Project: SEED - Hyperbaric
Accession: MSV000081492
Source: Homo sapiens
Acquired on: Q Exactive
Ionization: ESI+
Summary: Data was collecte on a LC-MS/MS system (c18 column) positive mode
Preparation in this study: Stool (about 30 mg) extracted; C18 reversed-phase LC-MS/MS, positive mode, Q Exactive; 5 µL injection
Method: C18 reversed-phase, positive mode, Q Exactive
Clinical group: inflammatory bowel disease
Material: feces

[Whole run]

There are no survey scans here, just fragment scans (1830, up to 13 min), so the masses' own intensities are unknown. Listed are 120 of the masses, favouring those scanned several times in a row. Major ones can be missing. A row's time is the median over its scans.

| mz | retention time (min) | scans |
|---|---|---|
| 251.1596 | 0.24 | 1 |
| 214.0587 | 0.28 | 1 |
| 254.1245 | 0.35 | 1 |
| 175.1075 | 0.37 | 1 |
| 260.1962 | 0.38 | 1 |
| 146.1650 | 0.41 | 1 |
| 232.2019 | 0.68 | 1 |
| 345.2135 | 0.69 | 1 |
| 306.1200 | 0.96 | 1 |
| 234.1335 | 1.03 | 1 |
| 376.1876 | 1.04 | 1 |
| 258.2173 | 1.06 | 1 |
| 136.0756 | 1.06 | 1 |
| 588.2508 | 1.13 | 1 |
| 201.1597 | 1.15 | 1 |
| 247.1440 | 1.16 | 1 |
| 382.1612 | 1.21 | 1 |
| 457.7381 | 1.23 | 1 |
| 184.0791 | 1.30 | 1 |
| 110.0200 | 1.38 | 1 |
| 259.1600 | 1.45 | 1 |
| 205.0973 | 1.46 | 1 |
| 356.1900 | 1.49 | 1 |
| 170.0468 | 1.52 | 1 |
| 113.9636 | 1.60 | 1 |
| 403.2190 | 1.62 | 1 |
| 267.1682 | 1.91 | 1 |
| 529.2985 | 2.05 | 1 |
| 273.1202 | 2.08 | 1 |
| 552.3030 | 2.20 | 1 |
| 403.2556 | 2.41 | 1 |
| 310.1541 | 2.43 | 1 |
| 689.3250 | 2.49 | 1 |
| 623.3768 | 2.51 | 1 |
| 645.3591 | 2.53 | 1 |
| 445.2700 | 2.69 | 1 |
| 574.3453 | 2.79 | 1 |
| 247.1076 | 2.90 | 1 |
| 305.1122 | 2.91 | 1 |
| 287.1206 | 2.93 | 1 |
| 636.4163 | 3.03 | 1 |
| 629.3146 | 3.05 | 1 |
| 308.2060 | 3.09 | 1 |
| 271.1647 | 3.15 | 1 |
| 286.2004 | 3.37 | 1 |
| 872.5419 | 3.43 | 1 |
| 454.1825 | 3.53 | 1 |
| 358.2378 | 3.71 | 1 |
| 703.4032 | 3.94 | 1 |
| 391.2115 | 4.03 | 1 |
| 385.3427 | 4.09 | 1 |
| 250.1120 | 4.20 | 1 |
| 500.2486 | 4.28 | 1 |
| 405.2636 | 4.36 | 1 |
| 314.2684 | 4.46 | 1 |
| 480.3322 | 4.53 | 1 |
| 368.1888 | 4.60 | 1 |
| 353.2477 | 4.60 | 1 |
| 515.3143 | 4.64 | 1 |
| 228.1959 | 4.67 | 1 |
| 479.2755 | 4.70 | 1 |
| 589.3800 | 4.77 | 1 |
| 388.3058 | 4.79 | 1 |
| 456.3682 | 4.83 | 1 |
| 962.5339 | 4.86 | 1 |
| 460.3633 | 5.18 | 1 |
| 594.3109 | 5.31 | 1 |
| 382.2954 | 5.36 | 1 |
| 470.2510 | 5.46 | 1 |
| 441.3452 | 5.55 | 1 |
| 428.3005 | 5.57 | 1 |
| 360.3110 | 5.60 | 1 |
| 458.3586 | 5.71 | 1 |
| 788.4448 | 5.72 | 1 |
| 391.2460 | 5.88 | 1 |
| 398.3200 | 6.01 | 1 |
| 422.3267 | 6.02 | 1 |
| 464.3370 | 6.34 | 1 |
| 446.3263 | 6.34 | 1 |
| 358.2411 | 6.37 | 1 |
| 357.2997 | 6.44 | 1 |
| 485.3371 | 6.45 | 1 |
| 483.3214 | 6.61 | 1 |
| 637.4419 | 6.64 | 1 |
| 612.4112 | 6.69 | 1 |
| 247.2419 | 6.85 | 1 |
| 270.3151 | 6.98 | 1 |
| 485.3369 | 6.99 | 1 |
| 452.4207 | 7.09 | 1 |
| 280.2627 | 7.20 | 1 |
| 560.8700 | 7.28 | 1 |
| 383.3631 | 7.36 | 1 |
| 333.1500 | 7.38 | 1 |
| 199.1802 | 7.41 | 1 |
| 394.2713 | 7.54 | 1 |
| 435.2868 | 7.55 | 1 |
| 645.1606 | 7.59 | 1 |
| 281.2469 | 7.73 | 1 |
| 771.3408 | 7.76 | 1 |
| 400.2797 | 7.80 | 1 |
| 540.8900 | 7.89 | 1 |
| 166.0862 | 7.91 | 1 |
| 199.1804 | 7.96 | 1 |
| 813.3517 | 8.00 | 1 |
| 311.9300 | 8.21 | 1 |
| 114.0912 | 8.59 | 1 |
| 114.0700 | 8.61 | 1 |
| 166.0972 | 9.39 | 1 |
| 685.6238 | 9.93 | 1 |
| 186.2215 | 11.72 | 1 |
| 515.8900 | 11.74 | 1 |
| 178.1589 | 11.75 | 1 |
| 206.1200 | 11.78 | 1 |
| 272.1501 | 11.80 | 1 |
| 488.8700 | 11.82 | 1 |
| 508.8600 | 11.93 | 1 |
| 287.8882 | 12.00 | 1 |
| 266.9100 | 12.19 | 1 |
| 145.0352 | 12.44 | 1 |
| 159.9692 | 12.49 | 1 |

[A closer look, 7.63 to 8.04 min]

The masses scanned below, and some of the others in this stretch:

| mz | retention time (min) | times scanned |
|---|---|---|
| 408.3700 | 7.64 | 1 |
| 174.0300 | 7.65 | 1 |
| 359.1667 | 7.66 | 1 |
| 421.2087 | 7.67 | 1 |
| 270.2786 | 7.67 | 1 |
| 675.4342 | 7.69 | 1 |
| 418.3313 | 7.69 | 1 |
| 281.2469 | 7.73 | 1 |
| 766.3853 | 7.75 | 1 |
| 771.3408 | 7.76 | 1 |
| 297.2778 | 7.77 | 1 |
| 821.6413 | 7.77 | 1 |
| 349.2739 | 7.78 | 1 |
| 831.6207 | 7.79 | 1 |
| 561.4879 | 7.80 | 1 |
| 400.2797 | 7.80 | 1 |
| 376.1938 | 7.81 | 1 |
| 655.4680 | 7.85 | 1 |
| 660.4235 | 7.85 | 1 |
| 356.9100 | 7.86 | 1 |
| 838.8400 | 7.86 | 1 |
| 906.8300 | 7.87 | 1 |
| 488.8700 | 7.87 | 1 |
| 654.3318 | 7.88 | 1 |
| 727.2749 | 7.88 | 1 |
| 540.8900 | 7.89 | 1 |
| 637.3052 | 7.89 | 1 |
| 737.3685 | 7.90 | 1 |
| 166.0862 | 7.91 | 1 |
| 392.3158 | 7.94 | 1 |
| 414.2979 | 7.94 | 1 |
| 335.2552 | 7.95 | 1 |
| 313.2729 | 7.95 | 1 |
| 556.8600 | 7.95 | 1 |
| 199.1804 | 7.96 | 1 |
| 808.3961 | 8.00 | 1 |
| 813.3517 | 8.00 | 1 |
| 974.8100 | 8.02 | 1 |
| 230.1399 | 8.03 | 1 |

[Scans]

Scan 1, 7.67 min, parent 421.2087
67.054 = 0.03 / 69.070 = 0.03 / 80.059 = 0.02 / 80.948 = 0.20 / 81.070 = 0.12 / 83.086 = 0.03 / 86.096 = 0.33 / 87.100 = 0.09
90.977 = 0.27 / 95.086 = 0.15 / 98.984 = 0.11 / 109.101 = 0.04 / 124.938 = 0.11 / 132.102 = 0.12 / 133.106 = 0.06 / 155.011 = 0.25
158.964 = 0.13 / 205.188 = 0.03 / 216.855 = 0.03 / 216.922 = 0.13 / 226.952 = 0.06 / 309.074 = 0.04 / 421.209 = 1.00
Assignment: Low-mass fragments fit 132.102 C6H14NO2+, 109.101 C8H13+, 95.086 C7H11+, 86.096 C5H12N+, 83.086 C6H11+, 81.070 C6H9+, 69.070 C5H9+, 67.054 C5H7+.

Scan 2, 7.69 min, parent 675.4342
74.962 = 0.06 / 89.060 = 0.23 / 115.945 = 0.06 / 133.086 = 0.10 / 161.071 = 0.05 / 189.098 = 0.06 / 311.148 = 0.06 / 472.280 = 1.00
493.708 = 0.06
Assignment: Low-mass fragments fit 133.086 C6H13O3+, 89.060 C4H9O2+.

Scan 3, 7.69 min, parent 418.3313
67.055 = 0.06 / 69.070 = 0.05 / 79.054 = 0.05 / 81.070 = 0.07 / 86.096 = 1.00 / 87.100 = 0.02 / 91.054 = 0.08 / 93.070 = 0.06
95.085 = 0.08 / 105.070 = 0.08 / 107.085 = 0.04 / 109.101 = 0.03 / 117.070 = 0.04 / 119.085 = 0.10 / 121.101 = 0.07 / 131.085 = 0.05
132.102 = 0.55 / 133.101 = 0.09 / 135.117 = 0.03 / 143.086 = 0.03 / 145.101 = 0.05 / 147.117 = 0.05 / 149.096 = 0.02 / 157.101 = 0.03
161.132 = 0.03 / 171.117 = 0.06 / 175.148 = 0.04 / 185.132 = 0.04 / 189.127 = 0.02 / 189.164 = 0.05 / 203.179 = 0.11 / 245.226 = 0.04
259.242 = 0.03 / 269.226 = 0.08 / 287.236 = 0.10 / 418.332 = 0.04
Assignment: C26H44NO3+; most likely C26H43NO3 as [M+H]+. No structure assigned. Estimated probability 0.97. Likely class: Carboxylic acids and derivatives.
Fragment ions: m/z 418.332 precursor | m/z 287.236 C20H31O+ | m/z 269.226 C20H29+ | m/z 203.179 C15H23+ | m/z 189.164 C14H21+ | m/z 175.148 C13H19+ | m/z 171.117 C13H15+ | m/z 147.117 C11H15+ | m/z 145.101 C11H13+ | m/z 133.101 C10H13+ | m/z 132.102 C6H14NO2+ | m/z 131.085 C10H11+ | m/z 121.101 C9H13+ | m/z 119.085 C9H11+ | m/z 107.085 C8H11+ | m/z 105.070 C8H9+ | m/z 95.085 C7H11+ | m/z 93.070 C7H9+ | m/z 91.054 C7H7+ | m/z 86.096 C5H12N+ | m/z 81.070 C6H9+ | m/z 79.054 C6H7+ | m/z 69.070 C5H9+ | m/z 67.055 C5H7+

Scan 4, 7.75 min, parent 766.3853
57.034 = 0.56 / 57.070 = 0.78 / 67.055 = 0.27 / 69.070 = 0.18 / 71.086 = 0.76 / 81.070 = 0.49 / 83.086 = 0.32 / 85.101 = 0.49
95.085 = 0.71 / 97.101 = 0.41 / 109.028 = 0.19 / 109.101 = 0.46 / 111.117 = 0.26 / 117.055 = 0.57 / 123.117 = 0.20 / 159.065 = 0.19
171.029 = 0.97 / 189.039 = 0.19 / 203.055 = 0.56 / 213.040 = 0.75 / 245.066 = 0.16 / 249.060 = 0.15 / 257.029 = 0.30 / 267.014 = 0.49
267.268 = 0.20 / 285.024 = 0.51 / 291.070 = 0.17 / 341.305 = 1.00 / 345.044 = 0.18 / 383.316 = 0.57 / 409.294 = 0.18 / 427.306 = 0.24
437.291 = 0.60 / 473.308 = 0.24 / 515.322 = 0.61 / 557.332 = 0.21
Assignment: Low-mass fragments fit 171.029 C7H7O5+, 123.117 C9H15+, 117.055 C5H9O3+, 111.117 C8H15+, 109.101 C8H13+, 109.028 C6H5O2+, 97.101 C7H13+, 95.085 C7H11+, 85.101 C6H13+, 83.086 C6H11+, 81.070 C6H9+, 71.086 C5H11+, 69.070 C5H9+, 67.055 C5H7+, 57.070 C4H9+, 57.034 C3H5O+.

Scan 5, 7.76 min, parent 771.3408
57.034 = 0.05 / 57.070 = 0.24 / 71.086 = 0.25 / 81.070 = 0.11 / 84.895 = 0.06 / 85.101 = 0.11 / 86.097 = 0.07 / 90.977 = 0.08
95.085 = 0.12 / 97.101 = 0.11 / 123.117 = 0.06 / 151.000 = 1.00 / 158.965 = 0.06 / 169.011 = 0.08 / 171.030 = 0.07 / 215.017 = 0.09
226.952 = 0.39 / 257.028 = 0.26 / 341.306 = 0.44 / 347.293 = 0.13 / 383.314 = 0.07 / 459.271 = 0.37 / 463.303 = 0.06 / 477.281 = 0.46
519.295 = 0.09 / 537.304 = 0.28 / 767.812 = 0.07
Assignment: Low-mass fragments fit 123.117 C9H15+, 97.101 C7H13+, 95.085 C7H11+, 86.097 C5H12N+, 85.101 C6H13+, 81.070 C6H9+, 71.086 C5H11+, 57.070 C4H9+, 57.034 C3H5O+.

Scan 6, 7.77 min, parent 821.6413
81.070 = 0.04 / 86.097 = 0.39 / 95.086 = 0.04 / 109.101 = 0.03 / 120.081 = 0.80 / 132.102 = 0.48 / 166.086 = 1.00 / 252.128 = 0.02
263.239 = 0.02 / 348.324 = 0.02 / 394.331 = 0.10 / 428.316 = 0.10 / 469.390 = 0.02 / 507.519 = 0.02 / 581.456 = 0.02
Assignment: Low-mass fragments fit 132.102 C6H14NO2+, 120.081 C8H10N+, 86.097 C5H12N+.

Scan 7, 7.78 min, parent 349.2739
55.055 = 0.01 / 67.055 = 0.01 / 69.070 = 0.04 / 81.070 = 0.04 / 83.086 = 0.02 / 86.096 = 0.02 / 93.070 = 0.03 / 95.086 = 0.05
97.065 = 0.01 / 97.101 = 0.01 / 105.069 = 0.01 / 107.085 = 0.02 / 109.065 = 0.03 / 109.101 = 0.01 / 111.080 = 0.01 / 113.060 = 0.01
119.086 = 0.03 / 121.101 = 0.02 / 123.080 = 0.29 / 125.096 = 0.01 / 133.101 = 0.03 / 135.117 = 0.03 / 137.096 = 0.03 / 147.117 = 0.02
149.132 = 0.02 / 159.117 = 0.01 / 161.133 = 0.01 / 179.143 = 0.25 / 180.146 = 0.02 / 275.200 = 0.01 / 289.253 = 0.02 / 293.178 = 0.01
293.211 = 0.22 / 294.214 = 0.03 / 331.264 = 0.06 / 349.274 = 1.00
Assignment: Composition C22H37O3+; not identified further. Estimated probability 0.99.
Fragment ions: m/z 349.274 precursor | m/z 331.264 C22H35O2+ (H2O lost) | m/z 293.211 C18H29O3+ (C4H8 lost) | m/z 289.253 C20H33O+ (C2H4O2 lost) | m/z 179.143 C12H19O+ | m/z 149.132 C11H17+ | m/z 147.117 C11H15+ | m/z 137.096 C9H13O+ | m/z 135.117 C10H15+ | m/z 133.101 C10H13+ | m/z 123.080 C8H11O+ | m/z 121.101 C9H13+ | m/z 119.086 C9H11+ | m/z 109.065 C7H9O+ | m/z 107.085 C8H11+ | m/z 95.086 C7H11+ | m/z 93.070 C7H9+ | m/z 83.086 C6H11+ | m/z 81.070 C6H9+ | m/z 69.070 C5H9+

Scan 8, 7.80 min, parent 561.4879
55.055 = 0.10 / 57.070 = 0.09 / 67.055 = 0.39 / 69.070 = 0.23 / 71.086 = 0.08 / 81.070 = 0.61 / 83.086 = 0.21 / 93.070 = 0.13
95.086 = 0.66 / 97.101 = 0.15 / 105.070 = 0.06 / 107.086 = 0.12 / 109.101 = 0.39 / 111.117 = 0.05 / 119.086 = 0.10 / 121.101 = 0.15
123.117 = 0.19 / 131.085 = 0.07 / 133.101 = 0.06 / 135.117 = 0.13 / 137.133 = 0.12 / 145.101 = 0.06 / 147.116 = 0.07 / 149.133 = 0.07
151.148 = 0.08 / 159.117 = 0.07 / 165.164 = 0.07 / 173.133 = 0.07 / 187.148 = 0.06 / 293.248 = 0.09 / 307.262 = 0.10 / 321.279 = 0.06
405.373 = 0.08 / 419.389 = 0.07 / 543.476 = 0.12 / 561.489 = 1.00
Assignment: Composition C36H65O4+; not identified further. Estimated probability 1.00.
Fragment ions: m/z 561.489 precursor | m/z 543.476 C36H63O3+ (H2O lost) | m/z 419.389 C28H51O2+ | m/z 405.373 C27H49O2+ | m/z 321.279 C21H37O2+ | m/z 307.262 C20H35O2+ | m/z 293.248 C19H33O2+ | m/z 187.148 C14H19+ | m/z 173.133 C13H17+ | m/z 165.164 C12H21+ | m/z 159.117 C12H15+ | m/z 151.148 C11H19+ | m/z 149.133 C11H17+ | m/z 147.116 C11H15+ | m/z 145.101 C11H13+ | m/z 137.133 C10H17+ | m/z 135.117 C10H15+ | m/z 133.101 C10H13+ | m/z 131.085 C10H11+ | m/z 123.117 C9H15+ | m/z 121.101 C9H13+ | m/z 119.086 C9H11+ | m/z 111.117 C8H15+ | m/z 109.101 C8H13+ | m/z 107.086 C8H11+ | m/z 105.070 C8H9+ | m/z 97.101 C7H13+ | m/z 95.086 C7H11+ | m/z 93.070 C7H9+ | m/z 83.086 C6H11+ | m/z 81.070 C6H9+ | m/z 71.086 C5H11+ | m/z 69.070 C5H9+ | m/z 67.055 C5H7+ | m/z 57.070 C4H9+ | m/z 55.055 C4H7+

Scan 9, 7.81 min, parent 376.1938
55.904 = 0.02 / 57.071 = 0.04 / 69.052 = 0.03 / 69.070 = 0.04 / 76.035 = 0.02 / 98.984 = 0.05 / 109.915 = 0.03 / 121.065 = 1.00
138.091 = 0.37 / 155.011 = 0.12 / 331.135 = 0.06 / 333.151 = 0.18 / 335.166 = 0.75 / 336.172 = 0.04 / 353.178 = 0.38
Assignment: Low-mass fragments fit 138.091 C8H12NO+, 121.065 C8H9O+.

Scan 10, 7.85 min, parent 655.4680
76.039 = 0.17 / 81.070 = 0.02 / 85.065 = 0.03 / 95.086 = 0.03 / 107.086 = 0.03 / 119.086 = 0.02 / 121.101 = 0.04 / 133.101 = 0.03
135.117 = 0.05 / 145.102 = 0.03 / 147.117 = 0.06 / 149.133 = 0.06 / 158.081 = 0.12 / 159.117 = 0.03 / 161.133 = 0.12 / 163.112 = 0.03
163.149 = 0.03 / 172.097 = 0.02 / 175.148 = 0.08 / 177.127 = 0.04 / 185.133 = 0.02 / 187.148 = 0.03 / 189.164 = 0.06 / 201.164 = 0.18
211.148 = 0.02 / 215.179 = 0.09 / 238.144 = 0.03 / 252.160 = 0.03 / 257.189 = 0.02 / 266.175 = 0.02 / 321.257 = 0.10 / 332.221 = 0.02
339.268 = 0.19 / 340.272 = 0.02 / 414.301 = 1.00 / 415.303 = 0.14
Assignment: C39H63N2O6+; most likely C39H59NO6 as [M+NH4]+. No structure assigned. Estimated probability 0.79. Likely class: Steroids and steroid derivatives.
Candidates for C39H59NO6 [M+NH4]+, with the chance of each: 0.10 CC(C)Cc1ccc(C(C)C(=O)OC2CCC3(C)C(C2)CC(O)C2C3CCC3(C)C(C(C)CCC(=O)NCC(=O)O)CCC23)cc1 (in silico) | 0.04 CC(C)Cc1ccc(C(C)C(=O)OC2CC3CC(O)CCC3(C)C3CCC4(C)C(C(C)CCC(=O)NCC(=O)O)CCC4C23)cc1 (in silico) | 0.86 not listed
Fragment ions: m/z 414.301 C26H40NO3+ | m/z 339.268 C24H35O+ | m/z 321.257 C24H33+ | m/z 215.179 C16H23+ | m/z 201.164 C15H21+ | m/z 189.164 C14H21+ | m/z 177.127 C12H17O+ | m/z 175.148 C13H19+ | m/z 161.133 C12H17+ | m/z 158.081 C7H12NO3+ | m/z 149.133 C11H17+ | m/z 147.117 C11H15+ | m/z 135.117 C10H15+ | m/z 121.101 C9H13+ | m/z 76.039 C2H6NO2+

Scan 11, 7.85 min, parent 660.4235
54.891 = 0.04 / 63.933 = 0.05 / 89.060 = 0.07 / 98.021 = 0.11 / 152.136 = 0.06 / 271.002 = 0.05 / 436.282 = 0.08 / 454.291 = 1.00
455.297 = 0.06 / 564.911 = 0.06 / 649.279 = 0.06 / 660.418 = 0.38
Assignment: Comes out with scan 10, and the two masses fit one molecule, C39H59NO6, as [M+NH4]+ there and [M+Na]+ here. The ion is then C39H59NNaO6+.
Fragment ions: m/z 660.418 precursor | m/z 454.291 C26H41NNaO4+ | m/z 436.282 C26H39NNaO3+ | m/z 98.021 C2H5NNaO2+

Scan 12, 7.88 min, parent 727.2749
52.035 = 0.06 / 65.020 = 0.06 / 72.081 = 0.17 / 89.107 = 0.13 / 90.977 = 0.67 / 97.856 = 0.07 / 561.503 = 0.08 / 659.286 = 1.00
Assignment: Low-mass fragments fit 89.107 C4H13N2+, 72.081 C4H10N+.

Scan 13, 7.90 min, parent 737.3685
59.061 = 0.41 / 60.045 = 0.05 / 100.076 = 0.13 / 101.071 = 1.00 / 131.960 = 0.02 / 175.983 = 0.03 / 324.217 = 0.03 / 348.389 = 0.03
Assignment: Low-mass fragments fit 101.071 C4H9N2O+, 100.076 C5H10NO+, 60.045 C2H6NO+, 59.061 C2H7N2+. Ranked ion formulas (unconfirmed): C33H57N2O16+ 0.11.

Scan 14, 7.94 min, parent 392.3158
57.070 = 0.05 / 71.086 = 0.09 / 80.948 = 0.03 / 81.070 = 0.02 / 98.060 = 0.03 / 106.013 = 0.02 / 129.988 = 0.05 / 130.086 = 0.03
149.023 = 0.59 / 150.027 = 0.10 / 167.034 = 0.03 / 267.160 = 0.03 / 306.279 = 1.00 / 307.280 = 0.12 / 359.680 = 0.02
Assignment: Composition C24H42NO3+; not identified further. Estimated probability 0.91.
Fragment ions: m/z 306.279 C20H36NO+ (C4H6O2 lost) | m/z 149.023 C8H5O3+ | m/z 71.086 C5H11+ | m/z 57.070 C4H9+

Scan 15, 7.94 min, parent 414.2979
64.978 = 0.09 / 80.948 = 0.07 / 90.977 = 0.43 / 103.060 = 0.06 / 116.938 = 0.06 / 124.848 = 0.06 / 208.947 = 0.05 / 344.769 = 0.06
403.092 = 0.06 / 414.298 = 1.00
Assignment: Best ion formula, uncertain: C24H41NNaO3+. Another ion of the same compound would help confirm this.

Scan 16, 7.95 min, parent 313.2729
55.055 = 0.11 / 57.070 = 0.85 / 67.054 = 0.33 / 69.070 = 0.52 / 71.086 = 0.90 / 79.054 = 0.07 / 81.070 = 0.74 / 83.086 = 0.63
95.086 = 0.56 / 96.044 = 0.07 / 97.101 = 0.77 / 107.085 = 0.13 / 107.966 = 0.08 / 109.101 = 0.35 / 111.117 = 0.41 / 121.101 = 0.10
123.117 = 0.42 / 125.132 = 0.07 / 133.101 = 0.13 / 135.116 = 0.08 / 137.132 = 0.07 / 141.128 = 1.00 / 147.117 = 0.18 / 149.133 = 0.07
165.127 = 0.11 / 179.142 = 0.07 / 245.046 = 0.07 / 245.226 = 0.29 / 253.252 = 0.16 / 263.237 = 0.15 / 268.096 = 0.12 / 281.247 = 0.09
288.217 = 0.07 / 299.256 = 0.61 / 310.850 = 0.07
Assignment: Composition C19H37O3+; not identified further. Estimated probability 1.00.
Fragment ions: m/z 281.247 C18H33O2+ (CH4O lost) | m/z 263.237 C18H31O+ | m/z 253.252 C17H33O+ (C2H4O2 lost) | m/z 245.226 C18H29+ | m/z 165.127 C11H17O+ | m/z 149.133 C11H17+ | m/z 147.117 C11H15+ | m/z 141.128 C9H17O+ | m/z 137.132 C10H17+ | m/z 135.116 C10H15+ | m/z 133.101 C10H13+ | m/z 125.132 C9H17+ | m/z 123.117 C9H15+ | m/z 121.101 C9H13+ | m/z 111.117 C8H15+ | m/z 109.101 C8H13+ | m/z 107.085 C8H11+ | m/z 97.101 C7H13+ | m/z 95.086 C7H11+ | m/z 83.086 C6H11+ | m/z 81.070 C6H9+ | m/z 79.054 C6H7+ | m/z 71.086 C5H11+ | m/z 69.070 C5H9+ | m/z 67.054 C5H7+ | m/z 57.070 C4H9+ | m/z 55.055 C4H7+

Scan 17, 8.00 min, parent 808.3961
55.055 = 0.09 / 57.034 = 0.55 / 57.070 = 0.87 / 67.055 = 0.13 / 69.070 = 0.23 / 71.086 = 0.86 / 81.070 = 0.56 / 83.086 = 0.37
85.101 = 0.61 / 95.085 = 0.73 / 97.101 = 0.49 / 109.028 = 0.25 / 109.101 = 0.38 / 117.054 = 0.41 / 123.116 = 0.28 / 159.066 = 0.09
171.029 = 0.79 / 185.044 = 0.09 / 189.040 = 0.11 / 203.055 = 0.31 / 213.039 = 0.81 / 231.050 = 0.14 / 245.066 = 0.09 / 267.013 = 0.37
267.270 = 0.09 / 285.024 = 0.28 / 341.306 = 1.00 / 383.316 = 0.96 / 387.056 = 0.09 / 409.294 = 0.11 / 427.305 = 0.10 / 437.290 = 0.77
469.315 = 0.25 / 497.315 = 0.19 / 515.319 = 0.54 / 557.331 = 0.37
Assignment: Best ion formula, uncertain: C37H62NO18+. Estimated probability 0.61.
Candidates for C37H58O18 [M+NH4]+, with the chance of each: 0.40 CCCCCCCCCCCCCCCCCC(=O)OCC(COC(=O)C(OC(C)=O)C(OC(C)=O)C(=O)O)OC(=O)C(OC(C)=O)C(OC(C)=O)C(=O)O | 0.60 not listed
Fragment ions: m/z 557.331 C29H49O10+ | m/z 469.315 C26H45O7+ | m/z 437.290 C25H41O6+ | m/z 427.305 C24H43O6+ | m/z 409.294 C24H41O5+ | m/z 387.056 C15H15O12+ | m/z 383.316 C23H43O4+ | m/z 341.306 C21H41O3+ | m/z 285.024 C11H9O9+ | m/z 267.013 C11H7O8+ | m/z 245.066 C10H13O7+ | m/z 231.050 C9H11O7+ | m/z 213.039 C9H9O6+ | m/z 203.055 C8H11O6+ | m/z 189.040 C7H9O6+ | m/z 185.044 C8H9O5+ | m/z 171.029 C7H7O5+ | m/z 159.066 C7H11O4+ | m/z 123.116 C9H15+ | m/z 117.054 C5H9O3+ | m/z 109.101 C8H13+ | m/z 109.028 C6H5O2+ | m/z 97.101 C7H13+ | m/z 95.085 C7H11+ | m/z 85.101 C6H13+ | m/z 83.086 C6H11+ | m/z 81.070 C6H9+ | m/z 71.086 C5H11+ | m/z 69.070 C5H9+ | m/z 67.055 C5H7+ | m/z 57.070 C4H9+ | m/z 57.034 C3H5O+ | m/z 55.055 C4H7+

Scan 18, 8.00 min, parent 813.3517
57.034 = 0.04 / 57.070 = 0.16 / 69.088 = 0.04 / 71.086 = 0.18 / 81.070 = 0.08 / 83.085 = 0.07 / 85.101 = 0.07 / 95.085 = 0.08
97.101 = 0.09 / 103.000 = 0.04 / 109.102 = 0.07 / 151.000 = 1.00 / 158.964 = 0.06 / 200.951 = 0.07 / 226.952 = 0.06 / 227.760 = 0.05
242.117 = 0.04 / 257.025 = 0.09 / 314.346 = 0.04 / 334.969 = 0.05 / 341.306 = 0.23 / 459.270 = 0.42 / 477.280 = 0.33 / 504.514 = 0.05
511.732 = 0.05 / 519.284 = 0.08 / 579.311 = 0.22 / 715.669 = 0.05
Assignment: Low-mass fragments fit 109.102 C8H13+, 97.101 C7H13+, 95.085 C7H11+, 85.101 C6H13+, 83.085 C6H11+, 81.070 C6H9+, 71.086 C5H11+, 57.070 C4H9+.

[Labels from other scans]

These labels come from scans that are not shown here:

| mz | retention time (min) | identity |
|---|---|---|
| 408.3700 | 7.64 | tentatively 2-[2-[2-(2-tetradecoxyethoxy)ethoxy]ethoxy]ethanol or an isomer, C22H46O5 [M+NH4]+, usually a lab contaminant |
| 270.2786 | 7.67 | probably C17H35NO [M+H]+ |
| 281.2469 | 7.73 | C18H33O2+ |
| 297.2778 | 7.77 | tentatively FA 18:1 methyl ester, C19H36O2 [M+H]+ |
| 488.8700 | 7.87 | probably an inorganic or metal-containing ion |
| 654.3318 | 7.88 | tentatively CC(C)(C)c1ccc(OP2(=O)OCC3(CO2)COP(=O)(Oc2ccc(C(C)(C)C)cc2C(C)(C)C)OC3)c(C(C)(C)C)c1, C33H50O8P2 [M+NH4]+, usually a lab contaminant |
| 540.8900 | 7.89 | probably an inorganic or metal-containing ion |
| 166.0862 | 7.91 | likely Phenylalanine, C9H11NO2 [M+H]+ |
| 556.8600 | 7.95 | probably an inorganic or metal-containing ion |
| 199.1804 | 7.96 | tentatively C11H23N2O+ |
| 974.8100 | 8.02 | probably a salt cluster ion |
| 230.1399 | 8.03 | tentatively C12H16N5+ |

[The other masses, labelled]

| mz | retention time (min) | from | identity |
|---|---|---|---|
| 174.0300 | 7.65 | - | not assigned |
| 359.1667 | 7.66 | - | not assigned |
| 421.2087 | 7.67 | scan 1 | not assigned |
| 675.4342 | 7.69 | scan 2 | not assigned |
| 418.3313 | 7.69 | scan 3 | probably C26H43NO3 [M+H]+ |
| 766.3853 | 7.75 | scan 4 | not assigned |
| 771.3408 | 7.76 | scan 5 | not assigned |
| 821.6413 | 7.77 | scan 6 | not assigned |
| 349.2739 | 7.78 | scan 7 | C22H37O3+ |
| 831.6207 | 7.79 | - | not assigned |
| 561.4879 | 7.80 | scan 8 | C36H65O4+ |
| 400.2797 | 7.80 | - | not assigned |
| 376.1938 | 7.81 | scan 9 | not assigned |
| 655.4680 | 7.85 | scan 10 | probably C39H59NO6 [M+NH4]+ |
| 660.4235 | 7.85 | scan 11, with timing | probably [M+Na]+ of the molecule that gives 655.4680 (C39H59NO6) |
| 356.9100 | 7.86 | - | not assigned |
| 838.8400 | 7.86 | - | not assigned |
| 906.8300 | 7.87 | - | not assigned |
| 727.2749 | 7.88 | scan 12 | not assigned |
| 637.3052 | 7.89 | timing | probably [M+H]+ of the molecule that gives 654.3318 (C33H50O8P2), usually a lab contaminant |
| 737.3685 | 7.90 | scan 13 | not assigned |
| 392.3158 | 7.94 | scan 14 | C24H42NO3+ |
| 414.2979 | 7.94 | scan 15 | tentatively C24H41NNaO3+ |
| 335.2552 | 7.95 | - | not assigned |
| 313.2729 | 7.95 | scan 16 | C19H37O3+ |
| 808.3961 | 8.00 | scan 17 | tentatively C37H62NO18+ |
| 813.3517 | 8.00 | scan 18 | not assigned |

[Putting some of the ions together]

- At 7.85 min, 2 masses probably come from one molecule, C39H59NO6: 655.4680 [M+NH4]+ and 660.4235 [M+Na]+.
- At 7.88 min, 2 masses probably come from one molecule, tentatively CC(C)(C)c1ccc(OP2(=O)OCC3(CO2)COP(=O)(Oc2ccc(C(C)(C)C)cc2C(C)(C)C)OC3)c(C(C)(C)C)c1 (C33H50O8P2), usually a lab contaminant: 654.3318 [M+NH4]+ and 637.3052 [M+H]+.